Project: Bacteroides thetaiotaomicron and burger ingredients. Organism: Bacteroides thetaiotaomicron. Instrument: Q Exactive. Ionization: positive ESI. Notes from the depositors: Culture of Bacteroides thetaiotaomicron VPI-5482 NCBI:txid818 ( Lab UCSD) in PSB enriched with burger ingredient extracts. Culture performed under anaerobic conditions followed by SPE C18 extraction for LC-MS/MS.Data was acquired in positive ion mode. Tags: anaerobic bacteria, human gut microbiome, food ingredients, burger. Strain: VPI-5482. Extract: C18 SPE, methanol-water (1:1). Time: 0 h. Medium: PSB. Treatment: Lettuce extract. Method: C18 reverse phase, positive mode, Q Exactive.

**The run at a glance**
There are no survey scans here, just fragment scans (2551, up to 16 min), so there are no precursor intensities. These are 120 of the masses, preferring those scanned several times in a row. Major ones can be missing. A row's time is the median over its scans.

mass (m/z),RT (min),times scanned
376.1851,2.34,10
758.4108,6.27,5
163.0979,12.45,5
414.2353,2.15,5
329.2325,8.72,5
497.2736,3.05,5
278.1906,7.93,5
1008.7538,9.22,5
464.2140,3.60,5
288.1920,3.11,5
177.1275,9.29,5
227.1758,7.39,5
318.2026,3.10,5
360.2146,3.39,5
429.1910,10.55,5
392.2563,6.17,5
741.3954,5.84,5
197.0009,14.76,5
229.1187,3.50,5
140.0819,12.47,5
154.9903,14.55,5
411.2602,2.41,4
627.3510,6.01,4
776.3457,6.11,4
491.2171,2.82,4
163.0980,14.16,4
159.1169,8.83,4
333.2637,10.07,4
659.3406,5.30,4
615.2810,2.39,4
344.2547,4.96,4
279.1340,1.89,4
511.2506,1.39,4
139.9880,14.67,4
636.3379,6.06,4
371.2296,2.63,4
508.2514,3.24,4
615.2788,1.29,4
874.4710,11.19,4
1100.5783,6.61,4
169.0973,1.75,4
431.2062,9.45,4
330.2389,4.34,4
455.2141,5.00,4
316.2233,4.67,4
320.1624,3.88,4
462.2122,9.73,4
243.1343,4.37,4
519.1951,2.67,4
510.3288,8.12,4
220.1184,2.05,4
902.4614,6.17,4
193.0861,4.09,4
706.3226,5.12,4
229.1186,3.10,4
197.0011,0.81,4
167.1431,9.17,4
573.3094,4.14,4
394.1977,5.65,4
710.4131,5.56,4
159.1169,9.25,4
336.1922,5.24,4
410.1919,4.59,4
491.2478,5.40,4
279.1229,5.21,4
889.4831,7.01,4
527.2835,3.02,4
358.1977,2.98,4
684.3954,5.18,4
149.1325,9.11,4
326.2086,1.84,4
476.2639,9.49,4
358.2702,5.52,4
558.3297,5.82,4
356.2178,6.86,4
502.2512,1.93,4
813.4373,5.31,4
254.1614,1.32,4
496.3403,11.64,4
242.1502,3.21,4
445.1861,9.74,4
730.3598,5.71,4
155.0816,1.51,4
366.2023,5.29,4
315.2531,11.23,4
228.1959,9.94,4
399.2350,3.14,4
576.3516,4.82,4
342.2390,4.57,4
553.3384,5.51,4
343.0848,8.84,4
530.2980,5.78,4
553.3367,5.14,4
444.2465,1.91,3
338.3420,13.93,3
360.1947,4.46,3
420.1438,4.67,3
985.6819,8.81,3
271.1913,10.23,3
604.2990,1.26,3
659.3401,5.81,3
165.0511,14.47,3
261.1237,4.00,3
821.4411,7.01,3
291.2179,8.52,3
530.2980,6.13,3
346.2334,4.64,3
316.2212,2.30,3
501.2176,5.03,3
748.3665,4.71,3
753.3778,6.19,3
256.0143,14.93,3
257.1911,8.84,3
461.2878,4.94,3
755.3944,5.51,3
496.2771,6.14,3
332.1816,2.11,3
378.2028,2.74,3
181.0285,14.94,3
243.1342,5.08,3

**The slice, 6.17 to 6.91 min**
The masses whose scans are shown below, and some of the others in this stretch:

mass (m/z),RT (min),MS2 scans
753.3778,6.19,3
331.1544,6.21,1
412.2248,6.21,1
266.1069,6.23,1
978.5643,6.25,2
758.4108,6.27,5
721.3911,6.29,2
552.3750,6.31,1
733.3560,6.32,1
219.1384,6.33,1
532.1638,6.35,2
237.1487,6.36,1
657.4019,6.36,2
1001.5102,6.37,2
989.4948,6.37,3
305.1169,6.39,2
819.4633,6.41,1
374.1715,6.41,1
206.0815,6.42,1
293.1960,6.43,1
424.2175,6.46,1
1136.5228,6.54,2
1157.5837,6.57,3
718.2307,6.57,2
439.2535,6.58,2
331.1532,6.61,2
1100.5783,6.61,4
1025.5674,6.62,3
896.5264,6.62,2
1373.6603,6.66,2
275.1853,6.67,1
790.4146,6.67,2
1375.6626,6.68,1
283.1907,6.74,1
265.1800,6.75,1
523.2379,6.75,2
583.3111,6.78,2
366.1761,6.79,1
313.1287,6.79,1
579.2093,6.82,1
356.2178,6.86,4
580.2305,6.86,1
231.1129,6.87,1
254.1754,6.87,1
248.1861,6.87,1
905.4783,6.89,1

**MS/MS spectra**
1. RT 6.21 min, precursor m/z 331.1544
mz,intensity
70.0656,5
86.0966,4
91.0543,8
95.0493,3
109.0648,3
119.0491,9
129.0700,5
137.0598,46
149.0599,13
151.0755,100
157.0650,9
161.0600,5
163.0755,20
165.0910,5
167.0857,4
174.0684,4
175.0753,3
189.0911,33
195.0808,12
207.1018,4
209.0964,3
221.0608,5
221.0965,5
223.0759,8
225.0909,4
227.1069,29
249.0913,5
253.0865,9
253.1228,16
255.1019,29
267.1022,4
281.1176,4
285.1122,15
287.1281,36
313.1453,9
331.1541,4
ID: The ion is C19H23O5+. Confidence 1.00.
Peak formulas, by exact mass: m/z 91.0543 C7H7+; m/z 119.0491 C8H7O+; m/z 129.0700 C10H9+; m/z 137.0598 C8H9O2+ (loss of C11H14O3); m/z 149.0599 C9H9O2+ (loss of C10H14O3); m/z 151.0755 C9H11O2+ (loss of C10H12O3); m/z 157.0650 C11H9O+ (loss of C8H14O4); m/z 161.0600 C10H9O2+ (loss of C9H14O3); m/z 163.0755 C10H11O2+ (loss of C9H12O3); m/z 165.0910 C10H13O2+ (loss of C9H10O3); m/z 189.0911 C12H13O2+ (loss of C7H10O3); m/z 195.0808 C14H11O+ (loss of C5H12O4); m/z 207.1018 C12H15O3+ (loss of C7H8O2); m/z 221.0965 C16H13O+; m/z 227.1069 C15H15O2+ (loss of C4H8O3); m/z 249.0913 C17H13O2+; m/z 253.0865 C16H13O3+; m/z 253.1228 C17H17O2+ (loss of C2H6O3); m/z 255.1019 C16H15O3+ (loss of C3H8O2); m/z 267.1022 C17H15O3+; m/z 281.1176 C18H17O3+; m/z 285.1122 C17H17O4+ (loss of C2H6O); m/z 287.1281 C17H19O4+ (loss of C2H4O); m/z 331.1541 C19H23O5+ precursor

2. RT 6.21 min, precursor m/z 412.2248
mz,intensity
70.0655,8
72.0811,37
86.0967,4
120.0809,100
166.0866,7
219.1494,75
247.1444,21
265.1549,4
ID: Likely formula C23H29N3O4 ([M+H]+, ion C23H30N3O4+). Confidence 1.00.
Peak formulas, by exact mass: m/z 70.0655 C4H8N+; m/z 72.0811 C4H10N+; m/z 120.0809 C8H10N+; m/z 166.0866 C9H12NO2+; m/z 219.1494 C13H19N2O+ (loss of C10H11NO3); m/z 247.1444 C14H19N2O2+ (loss of C9H11NO2); m/z 265.1549 C14H21N2O3+ (loss of C9H9NO)

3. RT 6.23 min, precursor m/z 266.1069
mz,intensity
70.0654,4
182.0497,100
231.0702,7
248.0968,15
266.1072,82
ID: Likely CSc1nc(NCC=C(C)CO)c2[nH]cnc2n1 (C11H15N5OS, [M+H]+). Confidence 0.80.
Peak formulas, by exact mass: m/z 182.0497 C6H8N5S+ (*Nc1nc(SC)nc2nc[nH]c12); m/z 231.0702 C11H11N4S+ (loss of H2O + NH3); m/z 248.0968 C11H14N5S+ (loss of H2O); m/z 266.1072 C11H16N5OS+ precursor
Possible structures for C11H15N5OS [M+H]+ (probability): 80% CSc1nc(NCC=C(C)CO)c2[nH]cnc2n1; 20% something else

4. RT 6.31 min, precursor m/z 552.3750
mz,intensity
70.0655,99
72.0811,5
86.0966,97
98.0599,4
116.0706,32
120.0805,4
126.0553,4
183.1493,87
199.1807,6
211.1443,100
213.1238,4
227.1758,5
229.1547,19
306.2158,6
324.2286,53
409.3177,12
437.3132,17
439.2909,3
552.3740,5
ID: Likely formula C28H49N5O6 ([M+H]+, ion C28H50N5O6+). Confidence 0.95.
Peak formulas, by exact mass: m/z 70.0655 C4H8N+; m/z 72.0811 C4H10N+; m/z 86.0966 C5H12N+; m/z 116.0706 C5H10NO2+; m/z 183.1493 C10H19N2O+; m/z 199.1807 C11H23N2O+; m/z 211.1443 C11H19N2O2+; m/z 227.1758 C12H23N2O2+; m/z 229.1547 C11H21N2O3+; m/z 324.2286 C17H30N3O3+; m/z 409.3177 C22H41N4O3+ (loss of C6H9NO3); m/z 437.3132 C23H41N4O4+ (loss of C5H9NO2); m/z 552.3740 C28H50N5O6+ precursor
Possible structures for C28H49N5O6 [M+H]+ (probability): 22% CC(C)CC(N)C(=O)N1CCCC1C(=O)NC(CC(C)C)C(=O)N1CCCC1C(=O)NC(CC(C)C)C(=O)O; 14% CCC(C)C(N)C(=O)N1CCCC1C(=O)NC(C(=O)N1CCCC1C(=O)NC(C(=O)O)C(C)CC)C(C)CC (in silico); 64% something else

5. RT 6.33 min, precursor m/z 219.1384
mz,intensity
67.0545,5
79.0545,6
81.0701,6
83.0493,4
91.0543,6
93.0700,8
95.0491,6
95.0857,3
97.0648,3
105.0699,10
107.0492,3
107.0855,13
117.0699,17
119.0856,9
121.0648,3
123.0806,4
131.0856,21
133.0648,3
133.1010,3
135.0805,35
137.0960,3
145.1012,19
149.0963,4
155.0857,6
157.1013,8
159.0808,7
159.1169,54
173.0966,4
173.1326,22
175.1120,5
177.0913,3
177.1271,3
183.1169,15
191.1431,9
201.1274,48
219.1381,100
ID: The ion is C14H19O2+. Confidence 1.00.
Peak formulas, by exact mass: m/z 67.0545 C5H7+ (loss of C9H12O2); m/z 79.0545 C6H7+ (loss of C8H12O2); m/z 81.0701 C6H9+ (loss of C8H10O2); m/z 83.0493 C5H7O+ (loss of C9H12O); m/z 91.0543 C7H7+ (loss of C7H12O2); m/z 93.0700 C7H9+ (loss of C7H10O2); m/z 95.0491 C6H7O+ (loss of C8H12O); m/z 95.0857 C7H11+ (loss of C7H8O2); m/z 97.0648 C6H9O+ (loss of C8H10O); m/z 105.0699 C8H9+ (loss of C6H10O2); m/z 107.0492 C7H7O+ (loss of C7H12O); m/z 107.0855 C8H11+ (loss of C6H8O2); m/z 117.0699 C9H9+ (loss of C5H10O2); m/z 119.0856 C9H11+ (loss of C5H8O2); m/z 121.0648 C8H9O+ (loss of C6H10O); m/z 123.0806 C8H11O+ (loss of C6H8O); m/z 131.0856 C10H11+ (loss of C4H8O2); m/z 133.0648 C9H9O+ (loss of C5H10O); m/z 133.1010 C10H13+ (loss of C4H6O2); m/z 135.0805 C9H11O+ (loss of C5H8O); m/z 137.0960 C9H13O+ (loss of C5H6O); m/z 145.1012 C11H13+ (loss of C3H6O2); m/z 149.0963 C10H13O+ (loss of C4H6O); m/z 155.0857 C12H11+; m/z 157.1013 C12H13+ (loss of C2H6O2); m/z 159.0808 C11H11O+ (loss of C3H8O); m/z 159.1169 C12H15+ (loss of C2H4O2); m/z 173.0966 C12H13O+ (loss of C2H6O); m/z 173.1326 C13H17+ (loss of CH2O2); m/z 175.1120 C12H15O+ (loss of C2H4O); m/z 177.0913 C11H13O2+ (loss of C3H6); m/z 177.1271 C12H17O+ (loss of C2H2O); m/z 183.1169 C14H15+ (loss of 2 H2O); m/z 191.1431 C13H19O+ (loss of CO); m/z 201.1274 C14H17O+ (loss of H2O); m/z 219.1381 C14H19O2+ precursor

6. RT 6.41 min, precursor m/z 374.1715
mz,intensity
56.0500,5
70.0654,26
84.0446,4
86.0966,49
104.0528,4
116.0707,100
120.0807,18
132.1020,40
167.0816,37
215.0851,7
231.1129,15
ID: Formula only (level 4): C19H23N3O5, [M+H]+.
Peak formulas, by exact mass: m/z 56.0500 C3H6N+; m/z 70.0654 C4H8N+; m/z 86.0966 C5H12N+; m/z 116.0707 C5H10NO2+; m/z 120.0807 C8H10N+; m/z 132.1020 C6H14NO2+; m/z 167.0816 C8H11N2O2+; m/z 215.0851 C17H11+; m/z 231.1129 C13H15N2O2+ (loss of C6H9NO3)

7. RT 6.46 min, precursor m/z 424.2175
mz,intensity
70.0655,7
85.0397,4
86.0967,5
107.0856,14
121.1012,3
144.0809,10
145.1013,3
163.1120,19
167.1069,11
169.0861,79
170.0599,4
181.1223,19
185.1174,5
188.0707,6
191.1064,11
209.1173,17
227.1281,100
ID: Likely formula C18H30O10 ([M+NH4]+, ion C18H34NO10+). Confidence 0.98.
Peak formulas, by exact mass: m/z 107.0856 C8H11+; m/z 163.1120 C11H15O+; m/z 167.1069 C10H15O2+; m/z 169.0861 C9H13O3+; m/z 181.1223 C11H17O2+; m/z 185.1174 C10H17O3+; m/z 188.0707 C11H10NO2+; m/z 191.1064 C12H15O2+; m/z 209.1173 C12H17O3+; m/z 227.1281 C12H19O4+ (loss of C6H15NO6)

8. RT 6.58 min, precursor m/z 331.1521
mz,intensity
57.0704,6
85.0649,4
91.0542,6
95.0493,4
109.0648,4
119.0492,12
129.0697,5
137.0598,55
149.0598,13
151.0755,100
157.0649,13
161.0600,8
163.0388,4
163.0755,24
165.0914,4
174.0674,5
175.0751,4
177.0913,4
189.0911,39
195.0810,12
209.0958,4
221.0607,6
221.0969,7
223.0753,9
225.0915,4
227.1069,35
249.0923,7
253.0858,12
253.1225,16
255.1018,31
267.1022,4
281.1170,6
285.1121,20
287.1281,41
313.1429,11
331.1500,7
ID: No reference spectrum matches. Candidate ion formulas, none certain: C17H24NaO5+ 0.09. Low-mass fragments fit 151.0755 C9H11O2+, 129.0697 C10H9+, 91.0542 C7H7+, 57.0704 C4H9+.

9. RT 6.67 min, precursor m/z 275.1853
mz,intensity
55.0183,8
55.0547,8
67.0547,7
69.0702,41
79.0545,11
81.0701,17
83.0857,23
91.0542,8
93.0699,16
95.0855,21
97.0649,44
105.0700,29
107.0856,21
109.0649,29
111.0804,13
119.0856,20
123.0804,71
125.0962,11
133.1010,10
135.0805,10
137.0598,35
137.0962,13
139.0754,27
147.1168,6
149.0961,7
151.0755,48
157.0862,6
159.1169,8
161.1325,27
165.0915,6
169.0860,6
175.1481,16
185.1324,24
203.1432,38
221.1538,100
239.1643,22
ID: Likely formula C14H26O5 ([M+H]+, ion C14H27O5+). Confidence 0.98.
Peak formulas, by exact mass: m/z 55.0183 C3H3O+; m/z 55.0547 C4H7+; m/z 67.0547 C5H7+; m/z 69.0702 C5H9+; m/z 79.0545 C6H7+; m/z 81.0701 C6H9+ (loss of C8H18O5); m/z 83.0857 C6H11+ (loss of C8H16O5); m/z 91.0542 C7H7+; m/z 93.0699 C7H9+; m/z 95.0855 C7H11+ (loss of C7H16O5); m/z 97.0649 C6H9O+ (loss of C8H18O4); m/z 105.0700 C8H9+; m/z 107.0856 C8H11+; m/z 109.0649 C7H9O+; m/z 111.0804 C7H11O+ (loss of C7H16O4); m/z 119.0856 C9H11+; m/z 123.0804 C8H11O+; m/z 125.0962 C8H13O+ (loss of C6H14O4); m/z 133.1010 C10H13+; m/z 135.0805 C9H11O+; m/z 137.0598 C8H9O2+; m/z 137.0962 C9H13O+; m/z 139.0754 C8H11O2+; m/z 147.1168 C11H15+; m/z 149.0961 C10H13O+; m/z 151.0755 C9H11O2+; m/z 157.0862 C8H13O3+ (loss of C6H14O2); m/z 159.1169 C12H15+; m/z 161.1325 C12H17+; m/z 175.1481 C13H19+; m/z 185.1324 C14H17+; m/z 203.1432 C14H19O+; m/z 221.1538 C14H21O2+ (loss of 3 H2O); m/z 239.1643 C14H23O3+ (loss of 2 H2O)

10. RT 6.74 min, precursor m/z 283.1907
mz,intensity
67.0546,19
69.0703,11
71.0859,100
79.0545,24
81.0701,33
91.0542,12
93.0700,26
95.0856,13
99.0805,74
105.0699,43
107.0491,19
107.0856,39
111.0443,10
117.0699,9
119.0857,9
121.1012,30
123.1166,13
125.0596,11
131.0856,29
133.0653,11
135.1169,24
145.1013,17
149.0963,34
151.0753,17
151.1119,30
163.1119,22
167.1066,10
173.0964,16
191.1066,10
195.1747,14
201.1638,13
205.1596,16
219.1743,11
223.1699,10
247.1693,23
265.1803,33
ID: The ion is C16H27O4+. Confidence 1.00.
Peak formulas, by exact mass: m/z 67.0546 C5H7+; m/z 69.0703 C5H9+; m/z 71.0859 C5H11+; m/z 79.0545 C6H7+; m/z 81.0701 C6H9+; m/z 91.0542 C7H7+ (loss of C9H20O4); m/z 93.0700 C7H9+ (loss of C9H18O4); m/z 95.0856 C7H11+ (loss of C9H16O4); m/z 99.0805 C6H11O+ (loss of C10H16O3); m/z 105.0699 C8H9+ (loss of C8H18O4); m/z 107.0491 C7H7O+ (loss of C9H20O3); m/z 107.0856 C8H11+ (loss of C8H16O4); m/z 111.0443 C6H7O2+ (loss of C10H20O2); m/z 117.0699 C9H9+; m/z 119.0857 C9H11+ (loss of C7H16O4); m/z 121.1012 C9H13+ (loss of C7H14O4); m/z 123.1166 C9H15+ (loss of C7H12O4); m/z 125.0596 C7H9O2+ (loss of C9H18O2); m/z 131.0856 C10H11+; m/z 133.0653 C9H9O+; m/z 135.1169 C10H15+ (loss of C6H12O4); m/z 145.1013 C11H13+; m/z 149.0963 C10H13O+ (loss of C6H14O3); m/z 151.0753 C9H11O2+ (loss of C7H16O2); m/z 151.1119 C10H15O+ (loss of C6H12O3); m/z 163.1119 C11H15O+ (loss of C5H12O3); m/z 167.1066 C10H15O2+ (loss of C6H12O2); m/z 195.1747 C13H23O+ (loss of C3H4O3); m/z 201.1638 C15H21+; m/z 205.1596 C14H21O+ (loss of C2H6O3); m/z 219.1743 C15H23O+ (loss of CH2O2 + H2O); m/z 223.1699 C14H23O2+ (loss of C2H4O2); m/z 247.1693 C16H23O2+ (loss of 2 H2O); m/z 265.1803 C16H25O3+ (loss of H2O)

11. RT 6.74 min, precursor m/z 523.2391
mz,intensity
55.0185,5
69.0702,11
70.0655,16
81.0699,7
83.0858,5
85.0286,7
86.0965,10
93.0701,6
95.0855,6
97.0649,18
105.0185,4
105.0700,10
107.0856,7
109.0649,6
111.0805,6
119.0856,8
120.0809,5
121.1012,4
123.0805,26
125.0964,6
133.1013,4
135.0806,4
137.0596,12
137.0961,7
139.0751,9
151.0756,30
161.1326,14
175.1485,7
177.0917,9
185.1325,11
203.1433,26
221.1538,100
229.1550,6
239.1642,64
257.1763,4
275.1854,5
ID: Formula only (level 4): ion C23H39O13+; adduct uncertain.
Peak formulas, by exact mass: m/z 55.0185 C3H3O+; m/z 69.0702 C5H9+; m/z 81.0699 C6H9+; m/z 83.0858 C6H11+; m/z 85.0286 C4H5O2+; m/z 93.0701 C7H9+; m/z 95.0855 C7H11+; m/z 97.0649 C6H9O+; m/z 105.0700 C8H9+; m/z 107.0856 C8H11+; m/z 109.0649 C7H9O+; m/z 111.0805 C7H11O+; m/z 119.0856 C9H11+; m/z 123.0805 C8H11O+; m/z 125.0964 C8H13O+; m/z 135.0806 C9H11O+; m/z 137.0596 C8H9O2+; m/z 137.0961 C9H13O+; m/z 139.0751 C8H11O2+; m/z 151.0756 C9H11O2+; m/z 161.1326 C12H17+; m/z 175.1485 C13H19+; m/z 177.0917 C11H13O2+; m/z 185.1325 C14H17+; m/z 203.1433 C14H19O+; m/z 221.1538 C14H21O2+; m/z 239.1642 C14H23O3+; m/z 275.1854 C14H27O5+

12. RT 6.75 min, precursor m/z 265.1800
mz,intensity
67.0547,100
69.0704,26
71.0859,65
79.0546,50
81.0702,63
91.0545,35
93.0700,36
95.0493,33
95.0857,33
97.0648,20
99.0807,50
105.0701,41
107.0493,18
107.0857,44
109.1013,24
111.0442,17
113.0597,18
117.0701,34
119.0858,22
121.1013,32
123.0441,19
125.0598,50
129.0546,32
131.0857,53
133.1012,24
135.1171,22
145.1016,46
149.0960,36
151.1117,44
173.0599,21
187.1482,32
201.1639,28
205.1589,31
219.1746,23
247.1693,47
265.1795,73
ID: The ion is C16H25O3+. Confidence 0.99.
Peak formulas, by exact mass: m/z 67.0547 C5H7+ (loss of C11H18O3); m/z 69.0704 C5H9+ (loss of C11H16O3); m/z 71.0859 C5H11+ (loss of C11H14O3); m/z 79.0546 C6H7+ (loss of C10H18O3); m/z 81.0702 C6H9+ (loss of C10H16O3); m/z 91.0545 C7H7+ (loss of C9H18O3); m/z 93.0700 C7H9+ (loss of C9H16O3); m/z 95.0493 C6H7O+ (loss of C10H18O2); m/z 95.0857 C7H11+ (loss of C9H14O3); m/z 97.0648 C6H9O+ (loss of C10H16O2); m/z 99.0807 C6H11O+ (loss of C10H14O2); m/z 105.0701 C8H9+ (loss of C8H16O3); m/z 107.0493 C7H7O+ (loss of C9H18O2); m/z 107.0857 C8H11+ (loss of C8H14O3); m/z 109.1013 C8H13+ (loss of C8H12O3); m/z 111.0442 C6H7O2+ (loss of C10H18O); m/z 113.0597 C6H9O2+ (loss of C10H16O); m/z 117.0701 C9H9+ (loss of C7H16O3); m/z 119.0858 C9H11+ (loss of C7H14O3); m/z 121.1013 C9H13+ (loss of C7H12O3); m/z 123.0441 C7H7O2+ (loss of C9H18O); m/z 125.0598 C7H9O2+ (loss of C9H16O); m/z 129.0546 C6H9O3+ (loss of C10H16); m/z 131.0857 C10H11+ (loss of C6H14O3); m/z 133.1012 C10H13+ (loss of C6H12O3); m/z 135.1171 C10H15+ (loss of C6H10O3); m/z 145.1016 C11H13+ (loss of C5H12O3); m/z 149.0960 C10H13O+ (loss of C6H12O2); m/z 151.1117 C10H15O+ (loss of C6H10O2); m/z 187.1482 C14H19+ (loss of C2H6O3); m/z 201.1639 C15H21+ (loss of CH2O2 + H2O); m/z 205.1589 C14H21O+ (loss of C2H4O2); m/z 219.1746 C15H23O+ (loss of CH2O2); m/z 247.1693 C16H23O2+ (loss of H2O); m/z 265.1795 C16H25O3+ precursor

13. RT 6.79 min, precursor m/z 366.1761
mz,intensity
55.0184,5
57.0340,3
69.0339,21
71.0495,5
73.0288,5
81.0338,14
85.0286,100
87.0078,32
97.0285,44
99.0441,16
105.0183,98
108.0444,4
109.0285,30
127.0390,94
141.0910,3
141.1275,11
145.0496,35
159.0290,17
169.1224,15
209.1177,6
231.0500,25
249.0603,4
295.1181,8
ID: Likely formula C15H24O9 ([M+NH4]+, ion C15H28NO9+). Confidence 1.00.
Peak formulas, by exact mass: m/z 55.0184 C3H3O+; m/z 69.0339 C4H5O+; m/z 71.0495 C4H7O+; m/z 73.0288 C3H5O2+; m/z 81.0338 C5H5O+; m/z 85.0286 C4H5O2+; m/z 87.0078 C3H3O3+; m/z 97.0285 C5H5O2+; m/z 99.0441 C5H7O2+; m/z 105.0183 C3H5O4+; m/z 109.0285 C6H5O2+; m/z 127.0390 C6H7O3+; m/z 141.1275 C9H17O+; m/z 145.0496 C6H9O4+; m/z 159.0290 C6H7O5+; m/z 169.1224 C10H17O2+ (loss of C5H11NO7); m/z 209.1177 C12H17O3+; m/z 249.0603 C9H13O8+ (loss of C6H15NO); m/z 295.1181 C15H19O6+
Possible structures for C15H24O9 [M+NH4]+ (probability): 43% CCC=CCCOC1OC(COC(=O)CC(=O)O)C(O)C(O)C1O; 57% something else

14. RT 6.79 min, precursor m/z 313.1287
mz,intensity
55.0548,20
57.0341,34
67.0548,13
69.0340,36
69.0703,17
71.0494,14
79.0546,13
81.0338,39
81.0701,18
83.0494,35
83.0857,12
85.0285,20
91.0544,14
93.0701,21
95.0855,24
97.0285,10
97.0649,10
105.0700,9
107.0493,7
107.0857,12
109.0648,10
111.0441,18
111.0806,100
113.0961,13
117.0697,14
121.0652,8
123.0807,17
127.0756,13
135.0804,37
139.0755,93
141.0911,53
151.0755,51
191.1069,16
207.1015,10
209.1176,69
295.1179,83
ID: Appears at about the same time as scan 13, and together they fit one molecule, C15H24O9, as [M+NH4]+ there and [M+H-2H2O]+ here. So this ion is probably C15H21O7+.
Peak formulas, by exact mass: m/z 55.0548 C4H7+; m/z 57.0341 C3H5O+; m/z 67.0548 C5H7+; m/z 69.0340 C4H5O+; m/z 69.0703 C5H9+; m/z 71.0494 C4H7O+; m/z 79.0546 C6H7+; m/z 81.0338 C5H5O+; m/z 81.0701 C6H9+; m/z 83.0494 C5H7O+; m/z 83.0857 C6H11+; m/z 85.0285 C4H5O2+; m/z 91.0544 C7H7+; m/z 93.0701 C7H9+; m/z 95.0855 C7H11+; m/z 97.0285 C5H5O2+; m/z 97.0649 C6H9O+; m/z 105.0700 C8H9+; m/z 107.0493 C7H7O+; m/z 107.0857 C8H11+; m/z 109.0648 C7H9O+; m/z 111.0441 C6H7O2+; m/z 111.0806 C7H11O+; m/z 113.0961 C7H13O+; m/z 117.0697 C9H9+ (loss of C6H12O7); m/z 121.0652 C8H9O+ (loss of C7H12O6); m/z 123.0807 C8H11O+ (loss of C7H10O6); m/z 127.0756 C7H11O2+ (loss of C8H10O5); m/z 135.0804 C9H11O+ (loss of C6H10O6); m/z 139.0755 C8H11O2+ (loss of C7H10O5); m/z 141.0911 C8H13O2+ (loss of C7H8O5); m/z 151.0755 C9H11O2+ (loss of C6H10O5); m/z 191.1069 C12H15O2+ (loss of C3H6O5); m/z 207.1015 C12H15O3+ (loss of C3H6O4); m/z 209.1176 C12H17O3+ (loss of C3H4O4); m/z 295.1179 C15H19O6+ (loss of H2O)

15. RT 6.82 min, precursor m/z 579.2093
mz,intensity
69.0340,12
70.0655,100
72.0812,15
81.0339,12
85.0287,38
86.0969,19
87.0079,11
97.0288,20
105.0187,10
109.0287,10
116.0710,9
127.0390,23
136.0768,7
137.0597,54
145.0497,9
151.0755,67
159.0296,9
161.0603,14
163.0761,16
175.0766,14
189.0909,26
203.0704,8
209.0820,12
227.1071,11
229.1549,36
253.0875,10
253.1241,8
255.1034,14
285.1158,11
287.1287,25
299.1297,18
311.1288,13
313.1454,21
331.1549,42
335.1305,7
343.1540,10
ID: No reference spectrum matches. No confident formula. Neutral losses: C12H20O10 to 255.1034. Low-mass fragments fit 151.0755 C9H11O2+, 145.0497 C6H9O4+, 127.0390 C6H7O3+, 116.0710 C5H10NO2+, 109.0287 C6H5O2+, 105.0187 C3H5O4+, 97.0288 C5H5O2+, 87.0079 C3H3O3+, 86.0969 C5H12N+, 85.0287 C4H5O2+, 81.0339 C5H5O+, 72.0812 C4H10N+, 70.0655 C4H8N+, 69.0340 C4H5O+.

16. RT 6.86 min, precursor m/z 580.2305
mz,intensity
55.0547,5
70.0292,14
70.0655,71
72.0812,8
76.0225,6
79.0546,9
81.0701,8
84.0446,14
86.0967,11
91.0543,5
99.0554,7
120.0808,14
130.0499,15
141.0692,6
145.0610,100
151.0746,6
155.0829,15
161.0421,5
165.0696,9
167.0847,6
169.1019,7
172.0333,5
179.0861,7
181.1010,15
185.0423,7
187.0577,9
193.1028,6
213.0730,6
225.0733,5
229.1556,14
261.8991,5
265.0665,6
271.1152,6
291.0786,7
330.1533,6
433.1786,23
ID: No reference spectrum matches. No confident formula. Low-mass fragments fit 169.1019 C13H13+, 145.0610 C5H9N2O3+, 130.0499 C5H8NO3+, 120.0808 C8H10N+, 99.0554 C4H7N2O+, 91.0543 C7H7+, 86.0967 C5H12N+, 84.0446 C4H6NO+, 81.0701 C6H9+, 79.0546 C6H7+, 72.0812 C4H10N+, 70.0655 C4H8N+, 70.0292 C3H4NO+, 55.0547 C4H7+.

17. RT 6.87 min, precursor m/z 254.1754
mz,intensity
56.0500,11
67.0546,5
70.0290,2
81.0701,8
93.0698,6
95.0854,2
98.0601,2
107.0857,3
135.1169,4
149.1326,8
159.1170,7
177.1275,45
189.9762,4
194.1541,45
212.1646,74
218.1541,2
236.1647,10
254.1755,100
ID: The ion is C14H24NO3+. Confidence 0.99.
Peak formulas, by exact mass: m/z 56.0500 C3H6N+ (loss of C11H18O3); m/z 67.0546 C5H7+ (loss of C9H17NO3); m/z 81.0701 C6H9+ (loss of C8H15NO3); m/z 93.0698 C7H9+ (loss of C7H15NO3); m/z 135.1169 C10H15+ (loss of C4H9NO3); m/z 149.1326 C11H17+ (loss of C3H7NO3); m/z 159.1170 C12H15+; m/z 177.1275 C12H17O+ (loss of C2H7NO2); m/z 194.1541 C12H20NO+ (loss of C2H4O2); m/z 212.1646 C12H22NO2+ (loss of C2H2O); m/z 236.1647 C14H22NO2+ (loss of H2O); m/z 254.1755 C14H24NO3+ precursor

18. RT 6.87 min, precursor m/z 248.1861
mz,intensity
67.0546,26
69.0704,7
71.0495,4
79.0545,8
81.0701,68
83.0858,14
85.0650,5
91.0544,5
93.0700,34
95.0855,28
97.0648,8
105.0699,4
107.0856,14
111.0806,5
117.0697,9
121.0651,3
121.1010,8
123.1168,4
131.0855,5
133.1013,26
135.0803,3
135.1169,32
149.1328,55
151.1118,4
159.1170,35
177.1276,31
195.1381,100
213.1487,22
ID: Likely formula C12H22O4 ([M+NH4]+, ion C12H26NO4+). Confidence 0.98.
Peak formulas, by exact mass: m/z 67.0546 C5H7+; m/z 69.0704 C5H9+ (loss of C7H17NO4); m/z 71.0495 C4H7O+ (loss of C8H19NO3); m/z 79.0545 C6H7+; m/z 81.0701 C6H9+; m/z 83.0858 C6H11+ (loss of C6H15NO4); m/z 85.0650 C5H9O+ (loss of C7H17NO3); m/z 91.0544 C7H7+; m/z 93.0700 C7H9+; m/z 95.0855 C7H11+; m/z 97.0648 C6H9O+; m/z 107.0856 C8H11+; m/z 111.0806 C7H11O+; m/z 117.0697 C9H9+; m/z 121.1010 C9H13+; m/z 131.0855 C10H11+; m/z 133.1013 C10H13+; m/z 135.1169 C10H15+; m/z 149.1328 C11H17+; m/z 151.1118 C10H15O+; m/z 159.1170 C12H15+; m/z 177.1276 C12H17O+; m/z 195.1381 C12H19O2+ (loss of 2 H2O + NH3); m/z 213.1487 C12H21O3+ (loss of H2O + NH3)

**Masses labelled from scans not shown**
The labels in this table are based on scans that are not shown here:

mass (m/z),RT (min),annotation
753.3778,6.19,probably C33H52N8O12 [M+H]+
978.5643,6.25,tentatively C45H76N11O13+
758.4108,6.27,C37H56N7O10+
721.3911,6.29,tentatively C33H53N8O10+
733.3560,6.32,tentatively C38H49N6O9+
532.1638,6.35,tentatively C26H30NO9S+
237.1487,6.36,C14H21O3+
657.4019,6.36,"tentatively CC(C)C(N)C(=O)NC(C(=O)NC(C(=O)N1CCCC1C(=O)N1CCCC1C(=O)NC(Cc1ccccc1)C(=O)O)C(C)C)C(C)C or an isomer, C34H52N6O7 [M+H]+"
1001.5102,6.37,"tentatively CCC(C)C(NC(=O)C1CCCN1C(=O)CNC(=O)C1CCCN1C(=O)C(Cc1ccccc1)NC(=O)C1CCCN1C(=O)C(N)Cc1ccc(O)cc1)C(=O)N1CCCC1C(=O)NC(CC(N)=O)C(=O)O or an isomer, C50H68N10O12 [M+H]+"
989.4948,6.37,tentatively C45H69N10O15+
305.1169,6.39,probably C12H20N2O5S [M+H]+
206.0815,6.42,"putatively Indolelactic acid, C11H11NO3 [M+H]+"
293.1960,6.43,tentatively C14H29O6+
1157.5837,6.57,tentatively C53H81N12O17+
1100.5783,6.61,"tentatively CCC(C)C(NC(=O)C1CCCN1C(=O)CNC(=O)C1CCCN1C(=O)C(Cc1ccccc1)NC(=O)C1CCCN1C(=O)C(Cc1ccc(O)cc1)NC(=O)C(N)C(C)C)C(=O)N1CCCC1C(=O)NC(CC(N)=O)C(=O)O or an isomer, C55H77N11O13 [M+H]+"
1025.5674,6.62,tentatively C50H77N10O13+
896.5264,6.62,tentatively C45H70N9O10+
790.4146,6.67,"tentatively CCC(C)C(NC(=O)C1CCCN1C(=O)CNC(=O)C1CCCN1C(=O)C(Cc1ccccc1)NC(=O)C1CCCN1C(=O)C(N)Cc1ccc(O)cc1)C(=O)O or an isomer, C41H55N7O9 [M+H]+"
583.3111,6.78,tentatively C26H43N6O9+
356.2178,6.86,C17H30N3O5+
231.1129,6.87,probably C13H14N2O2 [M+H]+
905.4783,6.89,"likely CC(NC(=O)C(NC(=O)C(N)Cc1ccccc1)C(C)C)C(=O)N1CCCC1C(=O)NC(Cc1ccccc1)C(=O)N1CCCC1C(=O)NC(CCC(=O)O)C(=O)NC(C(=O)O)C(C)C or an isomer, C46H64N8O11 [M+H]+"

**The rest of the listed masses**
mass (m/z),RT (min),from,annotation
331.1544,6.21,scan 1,C19H23O5+
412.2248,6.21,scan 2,probably C23H29N3O4 [M+H]+
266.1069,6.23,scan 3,"likely CSc1nc(NCC=C(C)CO)c2[nH]cnc2n1, C11H15N5OS [M+H]+"
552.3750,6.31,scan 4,probably C28H49N5O6 [M+H]+
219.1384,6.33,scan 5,C14H19O2+
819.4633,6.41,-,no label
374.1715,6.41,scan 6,probably C19H23N3O5 [M+H]+
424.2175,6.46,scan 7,probably C18H30O10 [M+NH4]+
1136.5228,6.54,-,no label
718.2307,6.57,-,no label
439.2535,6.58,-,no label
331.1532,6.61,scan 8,no label
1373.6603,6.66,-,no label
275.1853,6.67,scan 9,probably C14H26O5 [M+H]+
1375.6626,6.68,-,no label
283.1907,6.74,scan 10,C16H27O4+
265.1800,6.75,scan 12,C16H25O3+
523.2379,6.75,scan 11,C23H39O13+
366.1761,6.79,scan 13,probably C15H24O9 [M+NH4]+
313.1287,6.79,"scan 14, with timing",probably [M+H-2H2O]+ of the molecule that gives 366.1761 (C15H24O9)
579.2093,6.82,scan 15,no label
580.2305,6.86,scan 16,no label
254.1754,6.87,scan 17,C14H24NO3+
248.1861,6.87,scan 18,probably C12H22O4 [M+NH4]+

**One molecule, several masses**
- At 6.79 min, 2 masses probably come from one molecule, C15H24O9: 366.1761 [M+NH4]+ and 313.1287 [M+H-2H2O]+.